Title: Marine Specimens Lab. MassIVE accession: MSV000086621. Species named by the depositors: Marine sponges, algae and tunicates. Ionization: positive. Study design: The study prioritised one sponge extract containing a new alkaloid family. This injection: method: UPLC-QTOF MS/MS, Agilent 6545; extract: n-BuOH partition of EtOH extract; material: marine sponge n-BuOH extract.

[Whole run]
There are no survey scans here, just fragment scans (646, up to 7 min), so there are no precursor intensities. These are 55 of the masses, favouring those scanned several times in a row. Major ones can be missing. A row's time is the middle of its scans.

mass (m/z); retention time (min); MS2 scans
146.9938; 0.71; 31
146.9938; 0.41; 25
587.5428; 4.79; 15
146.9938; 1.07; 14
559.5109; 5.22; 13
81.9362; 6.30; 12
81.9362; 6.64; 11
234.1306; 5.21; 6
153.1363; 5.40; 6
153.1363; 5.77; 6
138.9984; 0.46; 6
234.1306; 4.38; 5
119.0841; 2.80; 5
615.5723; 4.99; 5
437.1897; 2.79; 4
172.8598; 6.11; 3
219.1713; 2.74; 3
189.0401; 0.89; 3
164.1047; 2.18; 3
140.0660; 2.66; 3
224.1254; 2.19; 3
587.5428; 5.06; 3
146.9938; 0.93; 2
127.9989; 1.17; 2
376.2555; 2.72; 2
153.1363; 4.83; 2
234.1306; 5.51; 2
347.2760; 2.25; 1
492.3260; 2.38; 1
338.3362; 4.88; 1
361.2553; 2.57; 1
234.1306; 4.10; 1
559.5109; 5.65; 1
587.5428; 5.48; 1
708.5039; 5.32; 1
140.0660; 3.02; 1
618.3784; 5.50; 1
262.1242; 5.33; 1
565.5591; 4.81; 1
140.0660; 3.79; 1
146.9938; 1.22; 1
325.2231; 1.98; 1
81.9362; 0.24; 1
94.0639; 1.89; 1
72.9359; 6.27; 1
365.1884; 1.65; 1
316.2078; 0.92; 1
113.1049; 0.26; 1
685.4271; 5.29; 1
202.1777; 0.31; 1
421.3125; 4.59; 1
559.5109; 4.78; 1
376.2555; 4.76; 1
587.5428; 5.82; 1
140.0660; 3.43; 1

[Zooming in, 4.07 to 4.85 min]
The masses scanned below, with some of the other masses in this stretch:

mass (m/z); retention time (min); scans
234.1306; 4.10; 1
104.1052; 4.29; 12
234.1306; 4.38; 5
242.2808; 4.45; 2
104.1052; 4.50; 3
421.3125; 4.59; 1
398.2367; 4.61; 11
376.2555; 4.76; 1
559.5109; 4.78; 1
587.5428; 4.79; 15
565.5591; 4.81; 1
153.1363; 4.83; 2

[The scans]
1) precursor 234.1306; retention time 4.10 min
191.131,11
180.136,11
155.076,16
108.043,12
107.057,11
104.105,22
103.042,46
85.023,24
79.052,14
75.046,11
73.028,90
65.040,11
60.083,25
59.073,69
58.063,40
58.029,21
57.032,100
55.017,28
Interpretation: Best ion formula, uncertain: C10H20NO5+. This scan alone may not settle the call. Confidence 0.73.
Candidates, with the chance of each: 0.06 C[N+](C)(C)CCOC(=O)C(O)CCC(=O)O as [M]+ (in silico); 0.04 Hydroxypropionylcarnitine, C[N+](C)(C)CC(CC(=O)[O-])OC(=O)CCO as [M+H]+; 0.90 none of these
Peaks: 108.043 = C6H6NO+; 73.028 = C3H5O2+; 65.040 = C5H5+; 58.029 = C2H4NO+; 57.032 = C3H5O+; 55.017 = C3H3O+

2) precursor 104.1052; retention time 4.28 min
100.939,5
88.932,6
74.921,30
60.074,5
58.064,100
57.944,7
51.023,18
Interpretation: Best ion formula, uncertain: C5H14NO+. Confidence 0.82.
Peaks: 58.064 = C3H8N+ (loss of C2H6O)

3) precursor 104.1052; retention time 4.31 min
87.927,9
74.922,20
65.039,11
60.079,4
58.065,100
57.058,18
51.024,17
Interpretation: Best ion formula, uncertain: C5H14NO+. Confidence 0.82.
Peaks: 58.065 = C3H8N+ (loss of C2H6O)

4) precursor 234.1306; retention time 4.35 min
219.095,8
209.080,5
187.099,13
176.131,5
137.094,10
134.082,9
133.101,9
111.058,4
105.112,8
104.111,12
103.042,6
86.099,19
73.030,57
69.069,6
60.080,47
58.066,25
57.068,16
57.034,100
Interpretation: The ion is C10H20NO5+. This scan alone may not settle the call. Confidence 0.97.
Candidates, with the chance of each: 0.08 C[N+](C)(C)CCOC(=O)C(O)CCC(=O)O as [M]+ (in silico); 0.05 Hydroxypropionylcarnitine, C[N+](C)(C)CC(CC(=O)[O-])OC(=O)CCO as [M+H]+; 0.87 none of these
Peaks: 134.082 = C5H12NO3+; 69.069 = C5H9+; 60.080 = C3H10N+; 58.066 = C3H8N+; 57.034 = C3H5O+

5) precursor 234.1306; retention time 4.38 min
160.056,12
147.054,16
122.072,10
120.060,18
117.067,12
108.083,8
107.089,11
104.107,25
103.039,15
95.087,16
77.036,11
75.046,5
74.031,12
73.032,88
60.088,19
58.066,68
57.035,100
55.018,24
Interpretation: The ion is C10H20NO5+. This scan alone may not settle the call. Confidence 0.95.
Candidates, with the chance of each: 0.07 C[N+](C)(C)CCOC(=O)C(O)CCC(=O)O as [M]+ (in silico); 0.05 Hydroxypropionylcarnitine, C[N+](C)(C)CC(CC(=O)[O-])OC(=O)CCO as [M+H]+; 0.88 none of these
Peaks: 104.107 = C5H14NO+; 103.039 = C4H7O3+; 95.087 = C7H11+; 58.066 = C3H8N+; 57.035 = C3H5O+; 55.018 = C3H3O+

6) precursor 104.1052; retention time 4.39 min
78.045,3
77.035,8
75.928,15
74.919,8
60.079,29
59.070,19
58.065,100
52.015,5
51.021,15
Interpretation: Precursor loses C2H6O to 58.065. Low-mass fragments fit 58.065 C3H8N+. No formula scored well. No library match.

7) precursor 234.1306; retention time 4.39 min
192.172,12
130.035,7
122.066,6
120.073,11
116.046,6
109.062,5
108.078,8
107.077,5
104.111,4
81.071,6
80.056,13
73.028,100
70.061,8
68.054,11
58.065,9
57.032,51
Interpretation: The ion is C10H20NO5+. This scan alone may not settle the call. Confidence 0.94.
Candidates, with the chance of each: 0.07 C[N+](C)(C)CCOC(=O)C(O)CCC(=O)O as [M]+ (in silico); 0.05 Hydroxypropionylcarnitine, C[N+](C)(C)CC(CC(=O)[O-])OC(=O)CCO as [M+H]+; 0.88 none of these
Peaks: 81.071 = C6H9+; 73.028 = C3H5O2+; 58.065 = C3H8N+

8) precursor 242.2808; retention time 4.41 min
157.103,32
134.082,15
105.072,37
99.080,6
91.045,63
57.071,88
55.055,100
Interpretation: No formula scored well. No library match.

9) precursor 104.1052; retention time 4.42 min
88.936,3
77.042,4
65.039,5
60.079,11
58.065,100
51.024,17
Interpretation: Best ion formula, uncertain: C5H14NO+. Confidence 0.82.
Peaks: 58.065 = C3H8N+ (loss of C2H6O)

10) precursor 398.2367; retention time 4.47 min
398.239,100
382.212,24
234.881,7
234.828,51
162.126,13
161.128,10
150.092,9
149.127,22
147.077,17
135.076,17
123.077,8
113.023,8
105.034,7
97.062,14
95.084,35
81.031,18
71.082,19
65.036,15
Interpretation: Low-mass fragments fit 149.127 C6H17N2O2+. No formula scored well. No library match.

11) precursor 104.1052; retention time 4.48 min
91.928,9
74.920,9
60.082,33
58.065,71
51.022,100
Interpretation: Low-mass fragments fit 60.082 C3H10N+, 58.065 C3H8N+. No formula scored well. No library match.

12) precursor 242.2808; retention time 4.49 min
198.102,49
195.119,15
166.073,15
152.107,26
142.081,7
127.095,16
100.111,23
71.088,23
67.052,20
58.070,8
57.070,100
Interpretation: No formula scored well. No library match.

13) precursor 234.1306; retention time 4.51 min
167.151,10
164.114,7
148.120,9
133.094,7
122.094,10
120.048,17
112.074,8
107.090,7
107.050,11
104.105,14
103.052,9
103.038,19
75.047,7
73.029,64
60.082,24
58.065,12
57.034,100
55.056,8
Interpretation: The ion is C10H20NO5+. This scan alone may not settle the call. Confidence 0.90.
Candidates, with the chance of each: 0.07 C[N+](C)(C)CCOC(=O)C(O)CCC(=O)O as [M]+ (in silico); 0.05 Hydroxypropionylcarnitine, C[N+](C)(C)CC(CC(=O)[O-])OC(=O)CCO as [M+H]+; 0.88 none of these
Peaks: 107.050 = C7H7O+; 103.038 = C4H7O3+; 73.029 = C3H5O2+; 60.082 = C3H10N+; 58.065 = C3H8N+; 57.034 = C3H5O+

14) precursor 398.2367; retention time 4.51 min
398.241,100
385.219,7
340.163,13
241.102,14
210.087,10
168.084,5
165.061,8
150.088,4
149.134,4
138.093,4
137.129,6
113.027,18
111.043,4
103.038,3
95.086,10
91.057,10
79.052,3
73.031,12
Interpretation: Low-mass fragments fit 103.038 C4H7O3+, 95.086 C7H11+. No formula scored well. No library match.

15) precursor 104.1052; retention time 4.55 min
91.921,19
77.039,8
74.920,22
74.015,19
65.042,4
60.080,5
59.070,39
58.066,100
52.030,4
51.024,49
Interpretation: Best ion formula, uncertain: C5H14NO+.

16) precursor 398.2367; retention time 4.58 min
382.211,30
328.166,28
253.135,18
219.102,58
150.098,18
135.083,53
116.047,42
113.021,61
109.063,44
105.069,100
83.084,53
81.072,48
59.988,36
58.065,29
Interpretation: Best ion formula, uncertain: C21H33N3NaO3+. Another ion of the same compound would help confirm this. Confidence 0.57.
Peaks: 382.211 = C20H29N3NaO3+ (loss of CH4); 219.102 = C13H15O3+; 113.021 = C3H6NaO3+; 109.063 = C5H10NaO+; 105.069 = C8H9+; 58.065 = C3H8N+

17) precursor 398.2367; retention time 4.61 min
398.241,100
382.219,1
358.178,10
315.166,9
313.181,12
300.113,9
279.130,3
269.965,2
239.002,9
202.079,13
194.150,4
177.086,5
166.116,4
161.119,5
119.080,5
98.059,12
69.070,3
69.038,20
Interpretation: Best ion formula, uncertain: C21H33N3NaO3+. Another ion of the same compound would help confirm this. Confidence 0.58.
Peaks: 398.241 = C21H33N3NaO3+ (precursor); 315.166 = C16H24N2NaO3+ (loss of C5H9N); 313.181 = C20H25O3+; 119.080 = C4H11N2O2+; 69.070 = C5H9+

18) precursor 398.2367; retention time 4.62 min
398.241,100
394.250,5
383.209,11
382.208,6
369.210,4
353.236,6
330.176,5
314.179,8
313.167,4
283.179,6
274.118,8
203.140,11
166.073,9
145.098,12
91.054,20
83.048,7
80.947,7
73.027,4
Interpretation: Best ion formula, uncertain: C21H33N3NaO3+. Another ion of the same compound would help confirm this. Confidence 0.52.
Peaks: 398.241 = C21H33N3NaO3+ (precursor); 382.208 = C20H29N3NaO3+ (loss of CH4); 330.176 = C16H25N3NaO3+ (loss of C5H8); 91.054 = C7H7+; 83.048 = C5H7O+

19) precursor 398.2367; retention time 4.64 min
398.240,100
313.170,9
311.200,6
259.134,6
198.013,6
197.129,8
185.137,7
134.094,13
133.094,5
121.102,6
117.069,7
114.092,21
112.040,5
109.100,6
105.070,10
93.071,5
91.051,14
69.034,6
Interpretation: Low-mass fragments fit 121.102 C9H13+, 114.092 C6H12NO+, 112.040 C5H6NO2+, 105.070 C8H9+, 93.071 C7H9+. No formula scored well. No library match.

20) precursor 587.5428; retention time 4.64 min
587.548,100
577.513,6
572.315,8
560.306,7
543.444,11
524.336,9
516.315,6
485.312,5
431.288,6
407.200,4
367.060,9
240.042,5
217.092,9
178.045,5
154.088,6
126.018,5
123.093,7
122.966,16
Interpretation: The ion is C36H72N2NaO2+. Another ion of the same compound would help confirm this.

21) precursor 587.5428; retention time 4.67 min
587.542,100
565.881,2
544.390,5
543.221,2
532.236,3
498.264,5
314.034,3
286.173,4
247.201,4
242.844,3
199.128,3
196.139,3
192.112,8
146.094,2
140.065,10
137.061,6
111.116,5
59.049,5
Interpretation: Best ion formula, uncertain: C36H72N2NaO2+. Another ion of the same compound would help confirm this.

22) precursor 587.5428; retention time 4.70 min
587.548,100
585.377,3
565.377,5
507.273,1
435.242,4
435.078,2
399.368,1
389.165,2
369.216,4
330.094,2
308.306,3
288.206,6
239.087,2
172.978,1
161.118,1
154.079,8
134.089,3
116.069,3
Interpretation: The ion is C36H72N2NaO2+. Another ion of the same compound would help confirm this.

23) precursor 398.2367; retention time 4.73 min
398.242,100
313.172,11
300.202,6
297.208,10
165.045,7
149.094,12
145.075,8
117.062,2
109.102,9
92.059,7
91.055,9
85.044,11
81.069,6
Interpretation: Best ion formula, uncertain: C21H33N3NaO3+. Another ion of the same compound would help confirm this. Confidence 0.66.
Peaks: 398.242 = C21H33N3NaO3+ (precursor); 300.202 = C16H27N3NaO+ (loss of C5H6O2); 149.094 = C8H14NaO+; 145.075 = C9H9N2+; 109.102 = C8H13+; 91.055 = C7H7+; 81.069 = C6H9+

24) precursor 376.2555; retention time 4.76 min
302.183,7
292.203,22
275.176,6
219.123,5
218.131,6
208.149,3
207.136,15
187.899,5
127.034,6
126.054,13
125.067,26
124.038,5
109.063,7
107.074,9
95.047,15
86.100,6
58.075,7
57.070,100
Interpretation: Ion C21H34N3O3+, likely [M+H]+ of C21H33N3O3; structure open. Confidence 0.78.
Candidates for C21H33N3O3 [M+H]+, with the chance of each: 0.13 CC(C)(C)C(=O)Nc1cc(NC(=O)C(C)(C)C)cc(NC(=O)C(C)(C)C)c1; 0.87 none of these
Peaks: 275.176 = C16H23N2O2+; 126.054 = C6H8NO2+; 124.038 = C6H6NO2+; 57.070 = C4H9+

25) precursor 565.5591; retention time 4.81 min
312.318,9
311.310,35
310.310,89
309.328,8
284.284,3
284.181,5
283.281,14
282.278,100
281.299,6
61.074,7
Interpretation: [M+H]+ of C36H72N2O2; probably N-[2-(hexadecanoylamino)ethyl]octadecanamide, CCCCCCCCCCCCCCCCCC(=O)NCCNC(=O)CCCCCCCCCCCCCCC or a near isomer. This scan alone may not settle the call. Confidence 0.71.
Peaks: 310.310 = C20H40NO+; 309.328 = C20H41N2+; 282.278 = C18H36NO+

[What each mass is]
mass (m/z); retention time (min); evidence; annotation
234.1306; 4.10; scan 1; tentatively C10H20NO5+
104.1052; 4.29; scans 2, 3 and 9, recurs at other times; tentatively C5H14NO+ (perhaps background, or a peak's tail)
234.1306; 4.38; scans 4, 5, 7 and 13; probably C10H20NO5+
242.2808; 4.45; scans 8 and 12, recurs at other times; not assigned (perhaps background, or a peak's tail)
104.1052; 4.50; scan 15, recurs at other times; tentatively C5H14NO+ (perhaps background, or a peak's tail)
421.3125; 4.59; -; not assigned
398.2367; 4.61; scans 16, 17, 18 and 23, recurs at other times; tentatively C21H33N3NaO3+ (perhaps background, or a peak's tail)
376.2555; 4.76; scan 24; probably C21H33N3O3 [M+H]+
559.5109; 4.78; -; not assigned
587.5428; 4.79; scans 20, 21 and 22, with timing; probably [M+Na]+ of the molecule that gives 565.5591 (likely N-[2-(hexadecanoylamino)ethyl]octadecanamide or an isomer), usually a lab contaminant
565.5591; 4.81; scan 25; likely N-[2-(hexadecanoylamino)ethyl]octadecanamide or an isomer, C36H72N2O2 [M+H]+, usually a lab contaminant
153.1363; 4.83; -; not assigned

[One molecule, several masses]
- At 4.81 min, 2 masses probably come from one molecule, likely N-[2-(hexadecanoylamino)ethyl]octadecanamide or an isomer (C36H72N2O2), usually a lab contaminant: 565.5591 [M+H]+ and 587.5428 [M+Na]+.